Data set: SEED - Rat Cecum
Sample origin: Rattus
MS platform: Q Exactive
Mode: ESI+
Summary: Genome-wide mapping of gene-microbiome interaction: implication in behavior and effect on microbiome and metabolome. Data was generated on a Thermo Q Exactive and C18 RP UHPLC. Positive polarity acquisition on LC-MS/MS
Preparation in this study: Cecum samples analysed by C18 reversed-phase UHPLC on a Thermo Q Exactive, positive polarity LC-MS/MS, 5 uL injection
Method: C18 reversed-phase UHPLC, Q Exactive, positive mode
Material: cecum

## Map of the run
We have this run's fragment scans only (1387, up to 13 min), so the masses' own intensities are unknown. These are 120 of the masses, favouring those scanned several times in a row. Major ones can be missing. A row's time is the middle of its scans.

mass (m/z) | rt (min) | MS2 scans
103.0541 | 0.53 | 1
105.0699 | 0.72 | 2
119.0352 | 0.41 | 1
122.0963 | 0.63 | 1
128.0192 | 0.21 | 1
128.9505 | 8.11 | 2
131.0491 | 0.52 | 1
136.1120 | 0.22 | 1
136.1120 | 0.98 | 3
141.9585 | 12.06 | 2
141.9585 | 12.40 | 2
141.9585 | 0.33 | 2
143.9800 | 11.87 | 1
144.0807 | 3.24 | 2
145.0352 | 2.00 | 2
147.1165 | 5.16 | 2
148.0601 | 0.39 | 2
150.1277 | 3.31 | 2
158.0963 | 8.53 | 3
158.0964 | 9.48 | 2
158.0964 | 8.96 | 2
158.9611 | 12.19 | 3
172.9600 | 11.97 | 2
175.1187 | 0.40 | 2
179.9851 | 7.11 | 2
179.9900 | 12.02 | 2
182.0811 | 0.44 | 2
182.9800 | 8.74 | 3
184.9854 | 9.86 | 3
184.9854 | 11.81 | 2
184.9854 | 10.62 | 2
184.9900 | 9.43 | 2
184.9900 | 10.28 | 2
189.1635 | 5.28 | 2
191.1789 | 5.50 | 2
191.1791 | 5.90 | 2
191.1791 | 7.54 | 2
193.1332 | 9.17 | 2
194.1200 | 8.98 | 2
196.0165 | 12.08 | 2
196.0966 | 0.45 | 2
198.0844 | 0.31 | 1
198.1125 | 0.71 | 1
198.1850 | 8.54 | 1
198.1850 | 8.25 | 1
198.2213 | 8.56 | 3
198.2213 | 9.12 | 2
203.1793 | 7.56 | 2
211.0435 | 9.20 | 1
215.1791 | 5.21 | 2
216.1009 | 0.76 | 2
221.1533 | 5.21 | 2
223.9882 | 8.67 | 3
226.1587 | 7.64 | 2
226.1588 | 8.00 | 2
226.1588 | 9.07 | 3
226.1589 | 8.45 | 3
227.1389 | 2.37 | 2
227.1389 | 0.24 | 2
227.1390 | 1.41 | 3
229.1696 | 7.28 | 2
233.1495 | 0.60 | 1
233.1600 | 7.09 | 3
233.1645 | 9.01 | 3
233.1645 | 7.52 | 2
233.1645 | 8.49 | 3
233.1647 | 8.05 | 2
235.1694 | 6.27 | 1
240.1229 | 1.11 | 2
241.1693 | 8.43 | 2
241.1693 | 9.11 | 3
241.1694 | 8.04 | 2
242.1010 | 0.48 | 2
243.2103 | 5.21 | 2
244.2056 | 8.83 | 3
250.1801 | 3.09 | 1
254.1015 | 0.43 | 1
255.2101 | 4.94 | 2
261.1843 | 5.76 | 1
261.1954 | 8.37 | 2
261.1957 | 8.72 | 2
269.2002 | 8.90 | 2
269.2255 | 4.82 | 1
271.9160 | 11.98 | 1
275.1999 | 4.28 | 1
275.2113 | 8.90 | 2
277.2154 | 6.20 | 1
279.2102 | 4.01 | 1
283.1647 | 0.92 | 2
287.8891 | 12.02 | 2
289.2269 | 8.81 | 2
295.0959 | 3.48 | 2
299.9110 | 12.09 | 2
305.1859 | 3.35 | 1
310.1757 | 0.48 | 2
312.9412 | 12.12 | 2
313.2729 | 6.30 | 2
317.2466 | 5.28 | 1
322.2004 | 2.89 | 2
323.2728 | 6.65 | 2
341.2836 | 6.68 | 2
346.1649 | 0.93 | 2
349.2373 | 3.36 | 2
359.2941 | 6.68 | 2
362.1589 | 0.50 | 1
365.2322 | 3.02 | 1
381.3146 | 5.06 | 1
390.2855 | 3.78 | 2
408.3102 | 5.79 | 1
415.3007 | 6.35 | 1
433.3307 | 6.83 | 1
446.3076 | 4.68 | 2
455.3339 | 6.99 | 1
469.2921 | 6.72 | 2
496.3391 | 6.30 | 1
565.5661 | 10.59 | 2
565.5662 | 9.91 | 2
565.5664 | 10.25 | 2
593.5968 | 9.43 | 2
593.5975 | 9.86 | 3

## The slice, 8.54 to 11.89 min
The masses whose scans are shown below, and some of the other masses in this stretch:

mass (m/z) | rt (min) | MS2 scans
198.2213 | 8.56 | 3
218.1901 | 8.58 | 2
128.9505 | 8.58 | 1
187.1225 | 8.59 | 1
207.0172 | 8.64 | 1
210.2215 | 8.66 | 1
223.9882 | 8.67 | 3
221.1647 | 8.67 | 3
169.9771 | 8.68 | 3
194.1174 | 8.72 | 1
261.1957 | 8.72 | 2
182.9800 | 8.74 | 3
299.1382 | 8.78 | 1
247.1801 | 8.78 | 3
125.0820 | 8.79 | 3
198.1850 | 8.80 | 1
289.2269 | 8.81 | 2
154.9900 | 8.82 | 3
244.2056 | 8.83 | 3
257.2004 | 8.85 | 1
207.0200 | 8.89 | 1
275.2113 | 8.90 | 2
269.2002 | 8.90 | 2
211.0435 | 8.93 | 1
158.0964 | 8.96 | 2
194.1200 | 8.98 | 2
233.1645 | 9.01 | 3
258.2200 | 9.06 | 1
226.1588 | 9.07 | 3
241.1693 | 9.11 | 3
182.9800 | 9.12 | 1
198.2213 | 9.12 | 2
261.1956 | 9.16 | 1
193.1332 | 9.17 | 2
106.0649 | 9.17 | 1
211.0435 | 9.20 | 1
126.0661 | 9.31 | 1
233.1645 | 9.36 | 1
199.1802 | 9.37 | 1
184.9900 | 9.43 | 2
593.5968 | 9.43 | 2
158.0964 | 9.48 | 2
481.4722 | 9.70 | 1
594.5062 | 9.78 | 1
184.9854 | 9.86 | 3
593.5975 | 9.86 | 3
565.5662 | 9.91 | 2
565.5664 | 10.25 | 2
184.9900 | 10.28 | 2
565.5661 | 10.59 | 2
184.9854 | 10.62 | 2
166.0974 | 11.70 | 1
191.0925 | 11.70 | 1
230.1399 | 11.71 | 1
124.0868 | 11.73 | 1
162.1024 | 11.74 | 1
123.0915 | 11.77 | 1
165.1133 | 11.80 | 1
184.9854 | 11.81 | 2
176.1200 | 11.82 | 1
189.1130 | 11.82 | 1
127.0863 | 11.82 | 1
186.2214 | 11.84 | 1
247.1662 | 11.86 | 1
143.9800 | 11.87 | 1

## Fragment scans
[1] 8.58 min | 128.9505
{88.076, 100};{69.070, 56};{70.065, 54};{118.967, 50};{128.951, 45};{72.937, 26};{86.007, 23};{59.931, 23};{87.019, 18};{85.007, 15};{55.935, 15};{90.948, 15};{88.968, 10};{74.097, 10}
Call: Likely inorganic or metal-containing ion. This scan alone may not settle the call. Confidence 0.78.

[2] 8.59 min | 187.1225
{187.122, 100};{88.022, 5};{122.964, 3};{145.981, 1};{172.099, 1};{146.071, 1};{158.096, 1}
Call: Low-mass fragments fit 158.096 C11H12N+.

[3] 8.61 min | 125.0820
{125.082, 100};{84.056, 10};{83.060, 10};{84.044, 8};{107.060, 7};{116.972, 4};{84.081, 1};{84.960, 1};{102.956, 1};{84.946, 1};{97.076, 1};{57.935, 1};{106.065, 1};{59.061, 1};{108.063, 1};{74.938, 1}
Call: Best ion formula, uncertain: C5H9N4+.

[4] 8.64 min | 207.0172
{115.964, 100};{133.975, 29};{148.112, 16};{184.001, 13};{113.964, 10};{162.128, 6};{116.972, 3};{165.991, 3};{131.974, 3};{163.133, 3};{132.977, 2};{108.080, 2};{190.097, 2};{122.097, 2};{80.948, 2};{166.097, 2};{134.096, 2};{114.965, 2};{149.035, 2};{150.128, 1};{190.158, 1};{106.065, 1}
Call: Likely inorganic or metal-containing ion. Confidence 0.80.

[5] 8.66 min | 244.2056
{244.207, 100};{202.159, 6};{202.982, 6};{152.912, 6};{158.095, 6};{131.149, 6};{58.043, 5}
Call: Best ion formula, uncertain: C17H26N+.

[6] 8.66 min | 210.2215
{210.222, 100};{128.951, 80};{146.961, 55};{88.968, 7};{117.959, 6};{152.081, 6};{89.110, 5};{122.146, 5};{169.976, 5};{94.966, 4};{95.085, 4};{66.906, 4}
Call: Low-mass fragments fit 95.085 C7H11+.

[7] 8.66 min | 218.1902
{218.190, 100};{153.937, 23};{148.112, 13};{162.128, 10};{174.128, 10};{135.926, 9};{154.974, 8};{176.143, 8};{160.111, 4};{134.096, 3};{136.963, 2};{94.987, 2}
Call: Best ion formula, uncertain: C15H24N+. Confidence 0.63.
Structure candidates for C15H23N [M+H]+, most likely first: 0.21 3,5,5,8,8-pentamethyl-6,7-dihydronaphthalen-2-amine, Cc1cc2c(cc1N)C(C)(C)CCC2(C)C; 0.15 Myrmicarin 217, CCCc1c(CC)c2n3c1CCC3CCC2; 0.64 not listed
Annotated peaks: 134.096 C9H12N+ loss of C6H12; 148.112 C10H14N+ loss of C5H10; 160.111 C11H14N+ loss of C4H10; 162.128 C11H16N+ loss of C4H8; 174.128 C12H16N+ loss of C3H8; 176.143 C12H18N+ loss of C3H6; 218.190 precursor

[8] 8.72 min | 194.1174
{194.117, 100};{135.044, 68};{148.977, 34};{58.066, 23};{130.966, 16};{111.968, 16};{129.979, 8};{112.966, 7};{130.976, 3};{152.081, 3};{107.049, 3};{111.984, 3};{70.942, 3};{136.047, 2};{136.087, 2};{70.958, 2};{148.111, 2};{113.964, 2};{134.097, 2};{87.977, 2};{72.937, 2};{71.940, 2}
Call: Ion C11H16NO2+, likely [M]+ of C11H16NO2; structure open. Confidence 0.74.
Structure candidates for C11H16NO2 [M]+, most likely first: 0.53 (4-carboxyphenyl)methyl-trimethylazanium, C[N+](C)(C)Cc1ccc(C(=O)O)cc1; 0.47 not listed
Annotated peaks: 58.066 C3H8N+; 135.044 C8H7O2+ loss of C3H9N; 194.117 precursor

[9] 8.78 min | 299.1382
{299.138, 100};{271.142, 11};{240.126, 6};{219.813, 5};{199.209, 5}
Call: Ion formula C17H19N2O3+; adduct and structure open. This scan alone may not settle the call.

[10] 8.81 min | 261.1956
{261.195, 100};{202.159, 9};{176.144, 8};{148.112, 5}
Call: Ion formula C16H25N2O+; adduct and structure open. Confidence 0.99.
Structure candidates for C16H24N2O [M+H]+, most likely first: 0.12 CC(=O)NCCCCCNCC=Cc1ccccc1; 0.04 CC1CC2CC3=C(CCC(=O)N3)C3(C1)NCCCC23; 0.84 not listed
Annotated peaks: 148.112 C10H14N+; 176.144 C12H18N+ loss of C4H7NO; 202.159 C14H20N+ loss of C2H5NO; 261.195 precursor

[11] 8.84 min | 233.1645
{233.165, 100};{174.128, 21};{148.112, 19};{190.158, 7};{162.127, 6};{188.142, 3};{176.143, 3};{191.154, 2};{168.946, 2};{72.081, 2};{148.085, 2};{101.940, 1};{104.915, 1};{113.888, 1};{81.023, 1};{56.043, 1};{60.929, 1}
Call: Ion C14H21N2O+, likely [M+H]+ of C14H20N2O; structure open. Confidence 0.79.
Annotated peaks: 72.081 C4H10N+; 148.112 C10H14N+ loss of C4H7NO; 162.127 C11H16N+ loss of C3H5NO; 174.128 C12H16N+ loss of C2H5NO; 176.143 C12H18N+ loss of C2H3NO; 188.142 C13H18N+ loss of CH3NO; 190.158 C13H20N+ loss of HNCO; 191.154 C12H19N2+ loss of C2H2O; 233.165 precursor

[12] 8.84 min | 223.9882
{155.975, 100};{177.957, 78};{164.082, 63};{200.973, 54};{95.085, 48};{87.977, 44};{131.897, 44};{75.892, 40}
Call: Likely inorganic or metal-containing ion. Confidence 0.65.

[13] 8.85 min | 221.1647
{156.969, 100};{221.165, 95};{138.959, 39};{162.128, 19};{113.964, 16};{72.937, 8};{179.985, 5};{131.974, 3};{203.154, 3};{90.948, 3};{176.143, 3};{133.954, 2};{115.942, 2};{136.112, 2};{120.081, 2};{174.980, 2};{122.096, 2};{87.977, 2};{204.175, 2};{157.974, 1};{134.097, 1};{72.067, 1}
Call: Likely inorganic or metal-containing ion. Confidence 0.80.

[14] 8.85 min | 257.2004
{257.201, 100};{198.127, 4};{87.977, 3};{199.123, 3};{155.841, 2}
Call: Best ion formula, uncertain: C17H25N2+. Confidence 0.55.
Annotated peaks: 198.127 C14H16N+ loss of C3H9N; 199.123 C13H15N2+ loss of C4H10; 257.201 precursor

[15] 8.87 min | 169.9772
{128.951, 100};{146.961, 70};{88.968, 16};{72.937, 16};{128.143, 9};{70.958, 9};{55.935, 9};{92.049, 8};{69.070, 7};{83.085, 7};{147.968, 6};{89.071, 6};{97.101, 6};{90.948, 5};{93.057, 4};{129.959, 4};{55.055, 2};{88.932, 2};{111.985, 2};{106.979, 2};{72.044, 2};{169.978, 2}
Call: Likely inorganic or metal-containing ion. Confidence 0.80.

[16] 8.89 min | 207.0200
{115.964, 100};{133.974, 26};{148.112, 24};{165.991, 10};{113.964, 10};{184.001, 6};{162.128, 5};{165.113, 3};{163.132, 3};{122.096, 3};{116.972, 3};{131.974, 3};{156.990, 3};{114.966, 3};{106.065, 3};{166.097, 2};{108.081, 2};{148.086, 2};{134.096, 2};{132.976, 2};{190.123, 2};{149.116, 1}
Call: Likely inorganic or metal-containing ion. This scan alone may not settle the call. Confidence 0.78.

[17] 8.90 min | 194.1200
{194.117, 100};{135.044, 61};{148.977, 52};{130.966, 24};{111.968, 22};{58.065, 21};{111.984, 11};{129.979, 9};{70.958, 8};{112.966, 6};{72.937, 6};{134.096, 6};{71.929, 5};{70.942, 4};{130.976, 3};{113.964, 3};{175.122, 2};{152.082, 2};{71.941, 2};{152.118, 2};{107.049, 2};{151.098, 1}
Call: Ion C11H16NO2+, likely [M+H]+ of C11H15NO2; structure open.

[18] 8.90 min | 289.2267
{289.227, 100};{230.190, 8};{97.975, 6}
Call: Best ion formula, uncertain: C18H29N2O+. This scan alone may not settle the call. Confidence 0.84.
Structure candidates for C18H28N2O [M+H]+, most likely first: 0.13 CC(=O)NC1CC2CC(C)C=C3N4CCCC1C32CCC4; 0.87 not listed
Annotated peaks: 230.190 C16H24N+ loss of C2H5NO; 289.227 precursor

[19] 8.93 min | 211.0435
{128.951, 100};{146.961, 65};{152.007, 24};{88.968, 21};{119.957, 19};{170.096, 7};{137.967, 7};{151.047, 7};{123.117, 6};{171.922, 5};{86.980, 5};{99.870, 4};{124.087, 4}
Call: Likely inorganic or metal-containing ion. Confidence 0.80.

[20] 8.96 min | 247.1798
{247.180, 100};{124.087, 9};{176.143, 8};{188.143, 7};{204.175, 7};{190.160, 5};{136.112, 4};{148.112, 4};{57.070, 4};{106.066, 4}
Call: Best ion formula, uncertain: C15H23N2O+. This scan alone may not settle the call. Confidence 0.67.
Annotated peaks: 57.070 C4H9+; 136.112 C9H14N+; 148.112 C10H14N+ loss of C5H9NO; 176.143 C12H18N+ loss of C3H5NO; 188.143 C13H18N+ loss of C2H5NO; 190.160 C13H20N+ loss of C2H3NO; 204.175 C14H22N+ loss of HNCO; 247.180 precursor

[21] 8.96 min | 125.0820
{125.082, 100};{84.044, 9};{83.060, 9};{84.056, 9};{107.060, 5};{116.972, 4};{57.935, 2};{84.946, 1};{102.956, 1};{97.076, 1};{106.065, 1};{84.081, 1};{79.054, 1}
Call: Best ion formula, uncertain: C5H9N4+.

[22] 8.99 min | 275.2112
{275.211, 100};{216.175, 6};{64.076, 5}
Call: Ion C17H27N2O+, likely [M+H]+ of C17H26N2O; structure open. This scan alone may not settle the call. Confidence 0.78.
Annotated peaks: 216.175 C15H22N+ loss of C2H5NO; 275.211 precursor

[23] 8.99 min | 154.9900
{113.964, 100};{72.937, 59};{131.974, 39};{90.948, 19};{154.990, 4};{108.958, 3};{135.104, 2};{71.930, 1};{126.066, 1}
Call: Likely inorganic or metal-containing ion. Confidence 0.80.

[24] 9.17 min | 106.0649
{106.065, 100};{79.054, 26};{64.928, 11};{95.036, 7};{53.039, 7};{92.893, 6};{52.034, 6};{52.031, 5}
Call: Ion formula C7H8N+; adduct and structure open. Confidence 0.99.
Annotated peaks: 53.039 C4H5+ loss of C3H3N; 79.054 C6H7+ loss of HCN; 106.065 precursor

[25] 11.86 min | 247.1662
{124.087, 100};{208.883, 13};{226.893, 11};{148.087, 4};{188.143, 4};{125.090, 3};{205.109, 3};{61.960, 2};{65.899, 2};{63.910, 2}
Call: Ion formula C12H19N6+; adduct and structure open. Another ion of the same compound would help confirm this. Confidence 0.91.
Annotated peaks: 124.087 C6H10N3+; 148.087 C8H10N3+ loss of C4H9N3

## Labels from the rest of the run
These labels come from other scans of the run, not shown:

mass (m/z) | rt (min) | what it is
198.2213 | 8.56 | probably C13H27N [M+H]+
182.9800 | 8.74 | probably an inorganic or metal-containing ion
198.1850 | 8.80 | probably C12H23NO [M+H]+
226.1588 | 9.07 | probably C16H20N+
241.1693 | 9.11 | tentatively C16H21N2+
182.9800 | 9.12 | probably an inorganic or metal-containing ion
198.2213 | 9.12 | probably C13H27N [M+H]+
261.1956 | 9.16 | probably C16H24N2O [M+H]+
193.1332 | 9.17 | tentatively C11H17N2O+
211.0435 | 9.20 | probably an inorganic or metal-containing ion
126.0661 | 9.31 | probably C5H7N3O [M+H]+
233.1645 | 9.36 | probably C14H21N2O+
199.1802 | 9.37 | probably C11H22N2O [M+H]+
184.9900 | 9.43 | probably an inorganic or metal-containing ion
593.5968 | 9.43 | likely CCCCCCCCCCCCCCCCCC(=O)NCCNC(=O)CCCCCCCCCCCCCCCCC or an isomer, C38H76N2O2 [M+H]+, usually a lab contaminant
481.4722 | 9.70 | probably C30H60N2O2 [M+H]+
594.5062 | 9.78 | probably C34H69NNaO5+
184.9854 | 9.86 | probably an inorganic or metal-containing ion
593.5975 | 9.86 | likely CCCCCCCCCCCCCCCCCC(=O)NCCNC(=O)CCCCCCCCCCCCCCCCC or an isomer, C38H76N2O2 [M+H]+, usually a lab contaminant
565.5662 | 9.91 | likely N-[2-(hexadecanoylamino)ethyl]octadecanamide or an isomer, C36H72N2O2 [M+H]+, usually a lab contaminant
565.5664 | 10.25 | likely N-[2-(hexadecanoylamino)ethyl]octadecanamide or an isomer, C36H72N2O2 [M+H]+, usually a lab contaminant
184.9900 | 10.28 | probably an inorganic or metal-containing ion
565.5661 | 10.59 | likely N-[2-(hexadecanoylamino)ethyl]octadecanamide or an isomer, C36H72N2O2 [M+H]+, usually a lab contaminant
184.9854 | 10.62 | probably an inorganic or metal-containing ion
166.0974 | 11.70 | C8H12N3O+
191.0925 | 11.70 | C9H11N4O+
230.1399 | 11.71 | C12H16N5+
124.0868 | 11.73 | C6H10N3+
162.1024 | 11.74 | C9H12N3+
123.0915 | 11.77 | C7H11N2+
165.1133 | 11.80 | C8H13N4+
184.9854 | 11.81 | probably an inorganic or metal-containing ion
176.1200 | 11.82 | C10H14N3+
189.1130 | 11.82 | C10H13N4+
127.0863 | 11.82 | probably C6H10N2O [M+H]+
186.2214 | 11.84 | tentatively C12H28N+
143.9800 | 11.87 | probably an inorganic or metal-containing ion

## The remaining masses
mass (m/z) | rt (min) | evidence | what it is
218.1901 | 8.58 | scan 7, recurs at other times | tentatively C15H24N+ (perhaps background, or a peak's tail)
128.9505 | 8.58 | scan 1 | probably an inorganic or metal-containing ion
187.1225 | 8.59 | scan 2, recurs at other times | unknown (perhaps background, or a peak's tail)
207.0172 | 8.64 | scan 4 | probably an inorganic or metal-containing ion
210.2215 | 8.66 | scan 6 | unknown
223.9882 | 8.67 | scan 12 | probably an inorganic or metal-containing ion
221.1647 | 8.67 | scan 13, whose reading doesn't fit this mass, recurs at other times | unknown (perhaps background, or a peak's tail)
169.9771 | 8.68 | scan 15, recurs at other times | probably an inorganic or metal-containing ion (perhaps background, or a peak's tail)
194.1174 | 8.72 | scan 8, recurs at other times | probably C11H16NO2 [M]+ (perhaps background, or a peak's tail)
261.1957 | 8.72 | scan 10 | C16H25N2O+
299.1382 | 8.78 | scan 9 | probably C17H19N2O3+
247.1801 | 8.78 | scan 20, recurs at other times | tentatively C15H23N2O+ (perhaps background, or a peak's tail)
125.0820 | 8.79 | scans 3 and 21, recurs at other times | tentatively C5H9N4+ (perhaps background, or a peak's tail)
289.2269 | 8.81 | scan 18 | tentatively C18H29N2O+
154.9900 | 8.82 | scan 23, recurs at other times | probably an inorganic or metal-containing ion (perhaps background, or a peak's tail)
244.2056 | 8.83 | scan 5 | tentatively C17H26N+
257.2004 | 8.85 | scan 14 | tentatively C17H25N2+
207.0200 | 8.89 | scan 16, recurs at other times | probably an inorganic or metal-containing ion (perhaps background, or a peak's tail)
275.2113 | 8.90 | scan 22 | probably C17H26N2O [M+H]+
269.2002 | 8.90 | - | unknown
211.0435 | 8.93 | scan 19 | probably an inorganic or metal-containing ion
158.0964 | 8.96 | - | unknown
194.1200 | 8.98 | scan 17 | probably C11H15NO2 [M+H]+
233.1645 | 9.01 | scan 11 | probably C14H20N2O [M+H]+
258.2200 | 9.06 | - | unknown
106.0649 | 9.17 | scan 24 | C7H8N+
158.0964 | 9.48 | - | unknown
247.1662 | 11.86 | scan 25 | probably C12H19N6+